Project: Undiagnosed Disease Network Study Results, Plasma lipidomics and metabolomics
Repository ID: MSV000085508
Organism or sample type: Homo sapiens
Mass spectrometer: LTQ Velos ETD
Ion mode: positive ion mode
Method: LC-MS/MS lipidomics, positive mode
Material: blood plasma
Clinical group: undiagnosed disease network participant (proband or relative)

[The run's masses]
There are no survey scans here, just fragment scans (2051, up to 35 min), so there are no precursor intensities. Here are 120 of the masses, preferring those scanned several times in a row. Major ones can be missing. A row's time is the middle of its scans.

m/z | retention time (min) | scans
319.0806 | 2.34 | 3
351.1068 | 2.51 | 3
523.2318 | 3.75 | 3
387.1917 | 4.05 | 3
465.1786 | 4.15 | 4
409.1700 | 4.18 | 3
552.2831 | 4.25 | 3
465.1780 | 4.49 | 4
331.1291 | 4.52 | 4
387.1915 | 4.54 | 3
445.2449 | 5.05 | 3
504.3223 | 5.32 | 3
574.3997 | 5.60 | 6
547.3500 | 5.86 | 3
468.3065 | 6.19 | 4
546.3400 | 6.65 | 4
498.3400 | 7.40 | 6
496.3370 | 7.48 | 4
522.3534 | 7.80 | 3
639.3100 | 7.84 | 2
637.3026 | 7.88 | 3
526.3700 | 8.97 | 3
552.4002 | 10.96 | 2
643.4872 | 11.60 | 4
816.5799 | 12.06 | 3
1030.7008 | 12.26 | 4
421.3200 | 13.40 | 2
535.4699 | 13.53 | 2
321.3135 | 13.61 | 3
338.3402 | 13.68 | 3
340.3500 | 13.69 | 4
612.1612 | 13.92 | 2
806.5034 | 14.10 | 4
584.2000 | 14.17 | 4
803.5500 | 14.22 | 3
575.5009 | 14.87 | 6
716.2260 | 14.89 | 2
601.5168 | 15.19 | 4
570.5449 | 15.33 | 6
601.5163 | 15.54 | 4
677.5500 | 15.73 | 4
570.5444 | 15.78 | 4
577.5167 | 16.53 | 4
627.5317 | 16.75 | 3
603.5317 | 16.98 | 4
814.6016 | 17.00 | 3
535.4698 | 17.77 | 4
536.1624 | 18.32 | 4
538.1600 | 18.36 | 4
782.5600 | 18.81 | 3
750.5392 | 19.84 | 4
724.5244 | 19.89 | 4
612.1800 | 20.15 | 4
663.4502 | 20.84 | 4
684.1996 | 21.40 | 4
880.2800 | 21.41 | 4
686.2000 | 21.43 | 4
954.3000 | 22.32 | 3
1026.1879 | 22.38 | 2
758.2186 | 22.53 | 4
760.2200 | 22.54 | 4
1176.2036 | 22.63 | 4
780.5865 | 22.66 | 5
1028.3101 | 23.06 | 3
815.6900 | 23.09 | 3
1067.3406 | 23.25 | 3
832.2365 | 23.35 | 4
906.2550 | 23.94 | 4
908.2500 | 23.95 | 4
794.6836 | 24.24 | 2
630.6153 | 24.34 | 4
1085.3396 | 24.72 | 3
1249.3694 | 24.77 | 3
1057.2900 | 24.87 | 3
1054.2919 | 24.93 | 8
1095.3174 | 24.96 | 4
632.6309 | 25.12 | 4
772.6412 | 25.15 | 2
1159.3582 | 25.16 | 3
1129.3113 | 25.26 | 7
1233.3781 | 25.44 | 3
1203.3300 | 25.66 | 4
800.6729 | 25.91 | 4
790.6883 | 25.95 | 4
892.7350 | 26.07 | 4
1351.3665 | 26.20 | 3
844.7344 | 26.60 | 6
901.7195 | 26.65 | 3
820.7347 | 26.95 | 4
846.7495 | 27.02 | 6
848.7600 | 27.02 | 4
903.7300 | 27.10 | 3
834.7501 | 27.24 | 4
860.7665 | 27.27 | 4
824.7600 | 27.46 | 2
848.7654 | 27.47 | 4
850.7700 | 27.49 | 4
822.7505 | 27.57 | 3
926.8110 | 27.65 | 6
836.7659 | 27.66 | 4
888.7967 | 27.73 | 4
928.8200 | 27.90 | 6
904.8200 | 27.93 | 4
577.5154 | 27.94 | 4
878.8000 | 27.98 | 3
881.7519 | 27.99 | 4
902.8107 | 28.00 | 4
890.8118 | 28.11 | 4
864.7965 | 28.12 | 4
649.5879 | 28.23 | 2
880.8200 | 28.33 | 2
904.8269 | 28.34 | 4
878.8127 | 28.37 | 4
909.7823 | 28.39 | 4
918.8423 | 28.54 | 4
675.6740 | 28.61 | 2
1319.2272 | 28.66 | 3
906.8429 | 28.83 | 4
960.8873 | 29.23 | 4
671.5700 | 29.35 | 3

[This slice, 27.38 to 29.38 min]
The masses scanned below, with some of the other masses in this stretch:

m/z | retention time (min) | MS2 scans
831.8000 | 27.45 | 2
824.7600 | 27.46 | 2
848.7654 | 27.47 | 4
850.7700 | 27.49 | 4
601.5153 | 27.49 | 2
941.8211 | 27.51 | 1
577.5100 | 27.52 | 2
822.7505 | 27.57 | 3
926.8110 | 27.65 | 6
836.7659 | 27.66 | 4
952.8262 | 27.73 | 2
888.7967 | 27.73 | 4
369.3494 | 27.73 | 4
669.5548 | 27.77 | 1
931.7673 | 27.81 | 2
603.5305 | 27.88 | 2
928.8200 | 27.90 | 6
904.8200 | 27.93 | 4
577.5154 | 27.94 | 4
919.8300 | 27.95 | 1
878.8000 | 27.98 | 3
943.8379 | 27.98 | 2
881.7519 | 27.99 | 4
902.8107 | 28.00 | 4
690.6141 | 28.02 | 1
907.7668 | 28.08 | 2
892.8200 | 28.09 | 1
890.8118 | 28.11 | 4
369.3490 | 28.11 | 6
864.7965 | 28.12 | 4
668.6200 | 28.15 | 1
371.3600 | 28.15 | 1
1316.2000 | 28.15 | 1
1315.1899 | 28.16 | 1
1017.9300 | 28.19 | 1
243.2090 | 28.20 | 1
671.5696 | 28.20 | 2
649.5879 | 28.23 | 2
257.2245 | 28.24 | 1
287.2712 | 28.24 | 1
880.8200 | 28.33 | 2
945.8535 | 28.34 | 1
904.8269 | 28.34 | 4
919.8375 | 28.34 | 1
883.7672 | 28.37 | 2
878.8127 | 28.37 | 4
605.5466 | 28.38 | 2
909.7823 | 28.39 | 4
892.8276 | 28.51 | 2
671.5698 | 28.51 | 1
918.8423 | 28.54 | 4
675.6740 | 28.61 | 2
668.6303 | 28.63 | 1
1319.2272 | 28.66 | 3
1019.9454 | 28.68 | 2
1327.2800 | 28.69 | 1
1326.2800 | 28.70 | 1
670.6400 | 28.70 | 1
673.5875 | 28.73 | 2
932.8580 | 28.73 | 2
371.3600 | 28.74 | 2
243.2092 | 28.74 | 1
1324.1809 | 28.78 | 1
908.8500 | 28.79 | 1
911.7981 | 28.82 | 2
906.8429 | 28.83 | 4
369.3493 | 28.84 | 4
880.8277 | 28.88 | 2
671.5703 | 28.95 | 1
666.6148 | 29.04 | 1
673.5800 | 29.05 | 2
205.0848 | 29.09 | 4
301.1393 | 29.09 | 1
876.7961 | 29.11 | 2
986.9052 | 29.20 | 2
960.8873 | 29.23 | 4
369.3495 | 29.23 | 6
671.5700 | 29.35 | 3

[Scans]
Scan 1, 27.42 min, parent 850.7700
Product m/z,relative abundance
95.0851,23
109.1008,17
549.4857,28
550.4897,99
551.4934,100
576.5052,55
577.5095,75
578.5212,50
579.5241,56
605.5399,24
The ion is C53H102NO6+. What was isolated is the M+2 isotope of that ion.

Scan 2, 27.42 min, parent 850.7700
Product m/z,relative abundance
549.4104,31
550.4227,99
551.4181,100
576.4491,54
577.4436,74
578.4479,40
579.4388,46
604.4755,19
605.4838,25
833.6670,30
Best ion formula, uncertain: C53H102NO6+. What was isolated is the M+2 isotope of that ion.

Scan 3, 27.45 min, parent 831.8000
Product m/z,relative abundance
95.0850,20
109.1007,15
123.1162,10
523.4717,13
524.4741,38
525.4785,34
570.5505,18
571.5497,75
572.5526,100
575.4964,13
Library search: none. No confident formula. By mass alone: 123.1162 C9H15+, 109.1007 C8H13+, 95.0850 C7H11+.

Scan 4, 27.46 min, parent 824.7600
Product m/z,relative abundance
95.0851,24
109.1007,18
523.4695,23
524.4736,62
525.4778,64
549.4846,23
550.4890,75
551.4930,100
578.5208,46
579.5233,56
Best ion formula, uncertain: C51H100NO6+. What was isolated is the M+2 isotope of that ion.

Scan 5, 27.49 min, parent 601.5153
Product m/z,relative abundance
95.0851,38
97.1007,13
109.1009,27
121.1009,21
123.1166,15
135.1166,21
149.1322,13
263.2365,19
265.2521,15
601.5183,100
Likely formula C39H70O5 ([M+H-H2O]+, ion C39H69O4+). Estimated probability 0.85.
Assigned peaks:
95.0851: C7H11+
97.1007: C7H13+
109.1009: C8H13+
121.1009: C9H13+
123.1166: C9H15+
135.1166: C10H15+
149.1322: C11H17+
263.2365: C18H31O+
265.2521: C18H33O+
601.5183: C39H69O4+ (precursor)

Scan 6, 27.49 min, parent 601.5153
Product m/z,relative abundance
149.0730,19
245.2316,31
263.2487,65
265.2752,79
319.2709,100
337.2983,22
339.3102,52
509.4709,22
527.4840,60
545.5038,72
Best ion formula, uncertain: C39H69O4+. A better scan would help confirm this. Some main peaks are unassigned, so the spectrum may be mixed.

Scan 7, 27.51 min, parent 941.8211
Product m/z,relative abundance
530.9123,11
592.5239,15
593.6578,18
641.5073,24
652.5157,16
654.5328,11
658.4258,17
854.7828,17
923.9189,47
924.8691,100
The ion is C59H109N2O6+. Another ion of the same compound would help confirm this.

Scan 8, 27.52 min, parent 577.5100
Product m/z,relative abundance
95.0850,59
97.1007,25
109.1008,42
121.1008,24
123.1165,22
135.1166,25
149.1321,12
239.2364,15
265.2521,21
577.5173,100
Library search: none. No confident formula. By mass alone: 149.1321 C11H17+, 135.1166 C10H15+, 123.1165 C9H15+, 121.1008 C9H13+, 109.1008 C8H13+, 97.1007 C7H13+, 95.0850 C7H11+.

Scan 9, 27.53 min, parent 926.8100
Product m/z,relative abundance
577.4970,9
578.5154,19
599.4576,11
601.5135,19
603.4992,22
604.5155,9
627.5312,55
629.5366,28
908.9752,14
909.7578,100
The ion is C59H108NO6+.

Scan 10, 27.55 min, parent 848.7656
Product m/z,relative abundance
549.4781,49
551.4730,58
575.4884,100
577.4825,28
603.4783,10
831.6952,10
Best ion formula, uncertain: C53H102NO6+. Estimated probability 0.82.
Assigned peaks:
575.4884: C36H65NO4+•
577.4825: C36H65O5+

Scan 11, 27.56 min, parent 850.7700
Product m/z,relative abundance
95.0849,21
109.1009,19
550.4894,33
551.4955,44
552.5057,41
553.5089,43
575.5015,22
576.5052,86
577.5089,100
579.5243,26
Best ion formula, uncertain: C53H102NO6+. What was isolated is the M+2 isotope of that ion.

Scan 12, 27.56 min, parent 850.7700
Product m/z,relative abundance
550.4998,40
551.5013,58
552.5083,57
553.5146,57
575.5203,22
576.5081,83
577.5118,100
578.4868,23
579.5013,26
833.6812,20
Best ion formula, uncertain: C53H102NO6+. What was isolated is the M+2 isotope of that ion. Estimated probability 0.72.

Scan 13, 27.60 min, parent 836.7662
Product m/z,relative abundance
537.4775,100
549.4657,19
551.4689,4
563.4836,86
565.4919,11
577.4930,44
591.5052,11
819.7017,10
The ion is C52H102NO6+. A better scan would help confirm this. Some main peaks are unassigned, so the spectrum may be mixed.

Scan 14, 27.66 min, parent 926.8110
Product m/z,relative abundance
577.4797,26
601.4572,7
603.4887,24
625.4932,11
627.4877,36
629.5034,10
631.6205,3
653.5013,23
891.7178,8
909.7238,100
The ion is C59H108NO6+. A better scan would help confirm this. Some main peaks are unassigned, so the spectrum may be mixed.

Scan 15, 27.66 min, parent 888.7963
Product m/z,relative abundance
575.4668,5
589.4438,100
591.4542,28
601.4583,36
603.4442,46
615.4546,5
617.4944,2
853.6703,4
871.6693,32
Best ion formula, uncertain: C56H106NO6+. Some main peaks are unassigned, so the spectrum may be mixed.

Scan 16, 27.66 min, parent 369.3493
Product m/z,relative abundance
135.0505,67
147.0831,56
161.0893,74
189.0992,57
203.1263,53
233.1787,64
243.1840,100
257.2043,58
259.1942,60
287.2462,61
The ion is C27H45+. A better scan would help confirm this. Some main peaks are unassigned, so the spectrum may be mixed.

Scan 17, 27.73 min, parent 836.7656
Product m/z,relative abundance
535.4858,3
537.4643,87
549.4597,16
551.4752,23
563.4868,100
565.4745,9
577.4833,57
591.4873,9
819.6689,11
The ion is C52H102NO6+. A better scan would help confirm this. Some main peaks are unassigned, so the spectrum may be mixed.

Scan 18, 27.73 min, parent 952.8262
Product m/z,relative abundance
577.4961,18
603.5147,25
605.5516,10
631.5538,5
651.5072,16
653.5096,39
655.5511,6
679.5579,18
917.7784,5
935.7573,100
The ion is C61H110NO6+. A better scan would help confirm this. Some main peaks are unassigned, so the spectrum may be mixed.

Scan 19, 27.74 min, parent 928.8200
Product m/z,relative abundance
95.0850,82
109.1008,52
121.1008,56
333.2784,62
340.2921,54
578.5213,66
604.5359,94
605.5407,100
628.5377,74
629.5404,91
The ion is C59H108NO6+. Estimated probability 0.91. Likely class: Glycerolipids. What was isolated is the M+2 isotope of that ion.

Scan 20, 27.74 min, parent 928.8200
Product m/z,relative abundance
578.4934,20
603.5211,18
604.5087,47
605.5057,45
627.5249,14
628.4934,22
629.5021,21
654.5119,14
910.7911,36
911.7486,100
Best ion formula, uncertain: C59H108NO6+. What was isolated is the M+2 isotope of that ion.

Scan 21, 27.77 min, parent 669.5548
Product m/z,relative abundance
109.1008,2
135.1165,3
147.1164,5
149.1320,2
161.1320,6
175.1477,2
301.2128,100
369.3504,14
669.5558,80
A weak lead: CE 18:3, C45H74O2, [M+Na]+. Estimated probability 0.55.
Assigned peaks:
147.1164: C11H15+
161.1320: C12H17+
301.2128: C18H30NaO2+
369.3504: C27H45+
669.5558: C45H74NaO2+ (precursor)

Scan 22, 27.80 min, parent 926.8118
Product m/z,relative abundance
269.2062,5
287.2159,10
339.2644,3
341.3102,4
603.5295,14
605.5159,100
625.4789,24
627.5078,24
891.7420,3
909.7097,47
Best ion formula, uncertain: C59H108NO6+.

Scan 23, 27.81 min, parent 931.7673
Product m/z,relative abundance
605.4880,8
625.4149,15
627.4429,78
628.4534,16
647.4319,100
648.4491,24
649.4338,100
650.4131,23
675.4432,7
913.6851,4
The ion is C59H104NaO6+. A better scan would help confirm this.

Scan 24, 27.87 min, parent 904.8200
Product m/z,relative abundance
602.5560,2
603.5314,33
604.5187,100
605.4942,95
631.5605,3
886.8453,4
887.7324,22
Best ion formula, uncertain: C57H108NO6+. What was isolated is the M+2 isotope of that ion.

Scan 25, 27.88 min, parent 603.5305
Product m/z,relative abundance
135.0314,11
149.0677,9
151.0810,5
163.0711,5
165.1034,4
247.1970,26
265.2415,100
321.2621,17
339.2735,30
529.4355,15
The ion is C39H71O4+. A better scan would help confirm this. Some main peaks are unassigned, so the spectrum may be mixed.

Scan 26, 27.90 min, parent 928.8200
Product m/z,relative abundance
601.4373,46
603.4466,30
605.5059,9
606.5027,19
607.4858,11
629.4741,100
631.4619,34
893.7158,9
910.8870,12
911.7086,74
Best ion formula, uncertain: C59H108NO6+. What was isolated is the M+2 isotope of that ion.

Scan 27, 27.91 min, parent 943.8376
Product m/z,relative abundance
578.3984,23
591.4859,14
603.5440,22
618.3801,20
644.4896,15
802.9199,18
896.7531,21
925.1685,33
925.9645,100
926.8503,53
Best ion formula, uncertain: C59H111N2O6+. Another ion of the same compound would help confirm this. Some main peaks are unassigned, so the spectrum may be mixed.

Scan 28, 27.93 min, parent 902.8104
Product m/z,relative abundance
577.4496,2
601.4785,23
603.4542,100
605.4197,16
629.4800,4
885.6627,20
Best ion formula, uncertain: C57H108NO6+. Some main peaks are unassigned, so the spectrum may be mixed.

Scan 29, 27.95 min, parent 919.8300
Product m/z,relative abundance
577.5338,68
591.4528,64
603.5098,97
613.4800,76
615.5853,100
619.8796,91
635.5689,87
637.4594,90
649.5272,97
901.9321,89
Best ion formula, uncertain: C57H109N2O6+. What was isolated is the M+2 isotope of that ion.

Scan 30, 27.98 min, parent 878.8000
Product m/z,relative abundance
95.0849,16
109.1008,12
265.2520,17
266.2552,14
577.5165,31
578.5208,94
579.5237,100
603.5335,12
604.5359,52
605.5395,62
Best ion formula, uncertain: C55H106NO6+. What was isolated is the M+2 isotope of that ion.

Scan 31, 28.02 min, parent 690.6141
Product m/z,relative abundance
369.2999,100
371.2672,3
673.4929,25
Best ion formula, uncertain: C47H80NO2+. A better scan would help confirm this. Estimated probability 0.74.
Assigned peaks:
369.2999: C25H39NO+•

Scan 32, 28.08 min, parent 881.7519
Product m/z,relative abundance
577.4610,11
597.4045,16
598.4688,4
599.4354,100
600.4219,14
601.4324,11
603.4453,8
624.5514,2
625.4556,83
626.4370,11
The ion is C55H102NaO6+. A better scan would help confirm this.

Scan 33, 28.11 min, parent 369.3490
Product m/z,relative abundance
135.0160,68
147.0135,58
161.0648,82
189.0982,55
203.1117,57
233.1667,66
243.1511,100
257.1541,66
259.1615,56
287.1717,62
The ion is C27H45+. A better scan would help confirm this. Some main peaks are unassigned, so the spectrum may be mixed.

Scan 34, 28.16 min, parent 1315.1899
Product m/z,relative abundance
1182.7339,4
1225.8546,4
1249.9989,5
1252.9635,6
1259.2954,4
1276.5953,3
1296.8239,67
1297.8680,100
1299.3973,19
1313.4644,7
The ion is C90H156NO4+. Another ion of the same compound would help confirm this. Some main peaks are unassigned, so the spectrum may be mixed.

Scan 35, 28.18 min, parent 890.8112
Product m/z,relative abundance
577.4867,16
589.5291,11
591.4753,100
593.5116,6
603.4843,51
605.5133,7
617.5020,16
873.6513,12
Best ion formula, uncertain: C56H108NO6+. Some main peaks are unassigned, so the spectrum may be mixed.

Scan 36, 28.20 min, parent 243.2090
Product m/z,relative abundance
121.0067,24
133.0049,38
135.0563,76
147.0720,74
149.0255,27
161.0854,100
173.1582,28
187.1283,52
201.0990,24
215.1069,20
The ion is C18H27+. A better scan would help confirm this. Some main peaks are unassigned, so the spectrum may be mixed.

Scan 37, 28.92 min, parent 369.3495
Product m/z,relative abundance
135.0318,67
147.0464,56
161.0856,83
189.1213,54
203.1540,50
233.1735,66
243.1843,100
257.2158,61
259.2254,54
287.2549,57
The ion is C27H45+. A better scan would help confirm this. Some main peaks are unassigned, so the spectrum may be mixed.

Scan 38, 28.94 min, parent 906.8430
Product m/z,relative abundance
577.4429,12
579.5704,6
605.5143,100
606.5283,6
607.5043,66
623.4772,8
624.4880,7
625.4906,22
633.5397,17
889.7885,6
Best ion formula, uncertain: C57H112NO6+. A better scan would help confirm this. Some main peaks are unassigned, so the spectrum may be mixed.

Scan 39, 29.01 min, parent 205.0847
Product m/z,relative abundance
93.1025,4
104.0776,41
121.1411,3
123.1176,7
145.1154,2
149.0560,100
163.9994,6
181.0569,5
Best ion formula, uncertain: C12H13O3+. A better scan would help confirm this. Some main peaks are unassigned, so the spectrum may be mixed.

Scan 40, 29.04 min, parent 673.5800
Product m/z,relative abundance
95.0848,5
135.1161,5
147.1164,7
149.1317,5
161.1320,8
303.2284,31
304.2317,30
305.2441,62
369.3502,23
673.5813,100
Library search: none. No confident formula. By mass alone: 161.1320 C12H17+, 149.1317 C11H17+, 147.1164 C11H15+, 135.1161 C10H15+, 95.0848 C7H11+.

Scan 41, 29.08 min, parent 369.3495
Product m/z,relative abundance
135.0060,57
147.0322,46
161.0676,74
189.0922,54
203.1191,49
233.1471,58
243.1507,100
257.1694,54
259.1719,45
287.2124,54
Best ion formula, uncertain: C27H45+. A better scan would help confirm this. Some main peaks are unassigned, so the spectrum may be mixed.

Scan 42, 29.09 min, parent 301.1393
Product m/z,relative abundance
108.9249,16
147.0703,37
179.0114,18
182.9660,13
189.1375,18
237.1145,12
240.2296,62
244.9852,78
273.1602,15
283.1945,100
Best ion formula, uncertain: C16H22NaO4+. A better scan would help confirm this.

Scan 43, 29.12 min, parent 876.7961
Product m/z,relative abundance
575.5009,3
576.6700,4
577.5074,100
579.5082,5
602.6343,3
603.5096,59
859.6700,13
Best ion formula, uncertain: C55H106NO6+. Estimated probability 0.81. Likely class: Glycerolipids.
Assigned peaks:
577.5074: C36H67NO4+•

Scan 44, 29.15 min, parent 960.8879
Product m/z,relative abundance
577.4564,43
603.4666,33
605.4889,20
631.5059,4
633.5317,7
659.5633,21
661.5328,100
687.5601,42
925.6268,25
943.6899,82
The ion is C61H118NO6+. A better scan would help confirm this. Some main peaks are unassigned, so the spectrum may be mixed.

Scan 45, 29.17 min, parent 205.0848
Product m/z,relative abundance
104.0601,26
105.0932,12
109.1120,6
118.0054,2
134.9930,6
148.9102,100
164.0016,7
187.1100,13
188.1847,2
The ion is C12H13O3+. A better scan would help confirm this. Some main peaks are unassigned, so the spectrum may be mixed.

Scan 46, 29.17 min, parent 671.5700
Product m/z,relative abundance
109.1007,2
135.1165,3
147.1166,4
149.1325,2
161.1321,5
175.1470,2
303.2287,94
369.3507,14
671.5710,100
A weak lead: CE 18:2, C45H76O2, [M+Na]+. Estimated probability 0.58.
Assigned peaks:
147.1166: C11H15+
161.1321: C12H17+
303.2287: C18H32NaO2+
369.3507: C27H45+
671.5710: C45H76NaO2+ (precursor)

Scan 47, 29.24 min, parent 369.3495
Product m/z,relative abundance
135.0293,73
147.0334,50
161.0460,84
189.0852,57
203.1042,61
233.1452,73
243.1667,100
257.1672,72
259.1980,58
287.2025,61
The ion is C27H45+. A better scan would help confirm this. Some main peaks are unassigned, so the spectrum may be mixed.

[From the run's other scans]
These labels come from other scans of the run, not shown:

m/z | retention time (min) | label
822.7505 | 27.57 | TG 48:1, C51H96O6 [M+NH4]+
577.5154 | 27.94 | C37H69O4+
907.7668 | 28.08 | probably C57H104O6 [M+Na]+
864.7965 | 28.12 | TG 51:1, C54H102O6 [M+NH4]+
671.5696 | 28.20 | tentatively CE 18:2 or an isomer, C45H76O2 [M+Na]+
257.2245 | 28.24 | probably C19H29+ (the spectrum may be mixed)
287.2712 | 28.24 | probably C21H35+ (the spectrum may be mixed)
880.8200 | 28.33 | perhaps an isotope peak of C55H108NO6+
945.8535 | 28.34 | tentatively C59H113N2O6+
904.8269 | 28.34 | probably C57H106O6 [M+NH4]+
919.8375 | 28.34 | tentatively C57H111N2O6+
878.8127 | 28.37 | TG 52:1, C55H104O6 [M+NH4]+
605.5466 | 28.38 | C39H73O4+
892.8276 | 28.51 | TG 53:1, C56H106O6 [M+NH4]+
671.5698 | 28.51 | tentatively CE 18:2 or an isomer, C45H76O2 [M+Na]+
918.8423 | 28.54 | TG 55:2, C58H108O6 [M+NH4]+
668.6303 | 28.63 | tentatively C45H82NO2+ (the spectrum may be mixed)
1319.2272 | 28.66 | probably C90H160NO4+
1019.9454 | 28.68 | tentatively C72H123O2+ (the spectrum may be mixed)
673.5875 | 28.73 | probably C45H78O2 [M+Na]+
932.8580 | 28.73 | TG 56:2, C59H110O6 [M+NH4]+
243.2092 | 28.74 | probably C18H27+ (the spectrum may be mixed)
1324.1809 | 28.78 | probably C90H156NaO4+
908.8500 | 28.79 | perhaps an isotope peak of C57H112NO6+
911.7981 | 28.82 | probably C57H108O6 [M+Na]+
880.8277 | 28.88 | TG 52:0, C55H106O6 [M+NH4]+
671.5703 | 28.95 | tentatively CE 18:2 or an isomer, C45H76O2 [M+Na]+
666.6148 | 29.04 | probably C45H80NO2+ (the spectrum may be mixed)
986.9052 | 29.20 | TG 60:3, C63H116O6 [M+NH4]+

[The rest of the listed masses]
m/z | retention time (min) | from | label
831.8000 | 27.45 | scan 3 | unknown
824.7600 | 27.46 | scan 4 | perhaps an isotope peak of C51H100NO6+
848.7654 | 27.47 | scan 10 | tentatively C53H102NO6+
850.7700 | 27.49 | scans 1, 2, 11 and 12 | perhaps an isotope peak of C53H102NO6+
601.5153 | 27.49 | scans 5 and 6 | probably C39H70O5 [M+H-H2O]+
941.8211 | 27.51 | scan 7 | probably C59H109N2O6+
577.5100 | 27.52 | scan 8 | unknown
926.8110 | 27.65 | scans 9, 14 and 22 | probably C59H108NO6+
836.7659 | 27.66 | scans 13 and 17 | probably C52H102NO6+ (the spectrum may be mixed)
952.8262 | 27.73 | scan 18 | probably C61H110NO6+ (the spectrum may be mixed)
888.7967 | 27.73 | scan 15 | tentatively C56H106NO6+ (the spectrum may be mixed)
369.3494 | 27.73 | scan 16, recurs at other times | probably C27H45+ (the spectrum may be mixed) (perhaps background, or a peak's tail)
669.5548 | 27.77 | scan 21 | tentatively CE 18:3, C45H74O2 [M+Na]+
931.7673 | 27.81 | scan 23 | probably C59H104NaO6+
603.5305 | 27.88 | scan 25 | probably C39H71O4+ (the spectrum may be mixed)
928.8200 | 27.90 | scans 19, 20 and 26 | perhaps an isotope peak of C59H108NO6+
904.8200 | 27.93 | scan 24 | perhaps an isotope peak of C57H108NO6+
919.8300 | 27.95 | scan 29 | perhaps an isotope peak of C57H109N2O6+
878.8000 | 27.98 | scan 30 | perhaps an isotope peak of C55H106NO6+
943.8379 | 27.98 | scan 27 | tentatively C59H111N2O6+ (the spectrum may be mixed)
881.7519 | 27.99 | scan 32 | probably C55H102NaO6+
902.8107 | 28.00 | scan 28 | tentatively C57H108NO6+ (the spectrum may be mixed)
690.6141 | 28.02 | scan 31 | tentatively C47H80NO2+
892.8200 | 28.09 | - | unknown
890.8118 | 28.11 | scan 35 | tentatively C56H108NO6+ (the spectrum may be mixed)
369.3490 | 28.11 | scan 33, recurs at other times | probably C27H45+ (the spectrum may be mixed) (perhaps background, or a peak's tail)
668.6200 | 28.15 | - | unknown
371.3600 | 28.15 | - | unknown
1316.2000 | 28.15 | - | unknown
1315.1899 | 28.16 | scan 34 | probably C90H156NO4+ (the spectrum may be mixed)
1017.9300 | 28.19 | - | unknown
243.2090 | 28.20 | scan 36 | probably C18H27+ (the spectrum may be mixed)
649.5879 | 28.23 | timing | probably [M+H]+ of the molecule that gives 671.5696 (tentatively CE 18:2 or an isomer)
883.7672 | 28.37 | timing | probably [M+Na]+ of the molecule that gives 878.8127 (TG 52:1)
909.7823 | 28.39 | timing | probably [M+Na]+ of the molecule that gives 904.8269 (C57H106O6)
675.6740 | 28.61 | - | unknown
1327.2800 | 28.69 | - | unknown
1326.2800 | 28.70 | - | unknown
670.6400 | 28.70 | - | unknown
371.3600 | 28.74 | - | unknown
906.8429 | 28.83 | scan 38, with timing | probably [M+NH4]+ of the molecule that gives 911.7981 (C57H108O6)
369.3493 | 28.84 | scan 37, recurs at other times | probably C27H45+ (the spectrum may be mixed) (perhaps background, or a peak's tail)
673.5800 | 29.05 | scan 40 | unknown
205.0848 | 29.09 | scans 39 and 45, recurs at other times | tentatively C12H13O3+ (the spectrum may be mixed) (perhaps background, or a peak's tail)
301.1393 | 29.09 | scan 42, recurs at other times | tentatively C16H22NaO4+ (perhaps background, or a peak's tail)
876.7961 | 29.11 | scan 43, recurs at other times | tentatively C55H106NO6+ (perhaps background, or a peak's tail)
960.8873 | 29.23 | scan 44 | probably C61H118NO6+ (the spectrum may be mixed)
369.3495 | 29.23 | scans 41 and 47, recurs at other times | tentatively C27H45+ (the spectrum may be mixed) (perhaps background, or a peak's tail)
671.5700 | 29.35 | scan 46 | tentatively CE 18:2, C45H76O2 [M+Na]+

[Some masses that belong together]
- At 28.20 min, 2 masses probably come from one molecule, tentatively CE 18:2 or an isomer (C45H76O2): 671.5696 [M+Na]+ and 649.5879 [M+H]+.
- At 28.34 min, 2 masses probably come from one molecule, C57H106O6: 904.8269 [M+NH4]+ and 909.7823 [M+Na]+.
- At 28.37 min, 2 masses probably come from one molecule, TG 52:1 (C55H104O6): 878.8127 [M+NH4]+ and 883.7672 [M+Na]+.
- At 28.82 min, 2 masses probably come from one molecule, C57H108O6: 911.7981 [M+Na]+ and 906.8429 [M+NH4]+.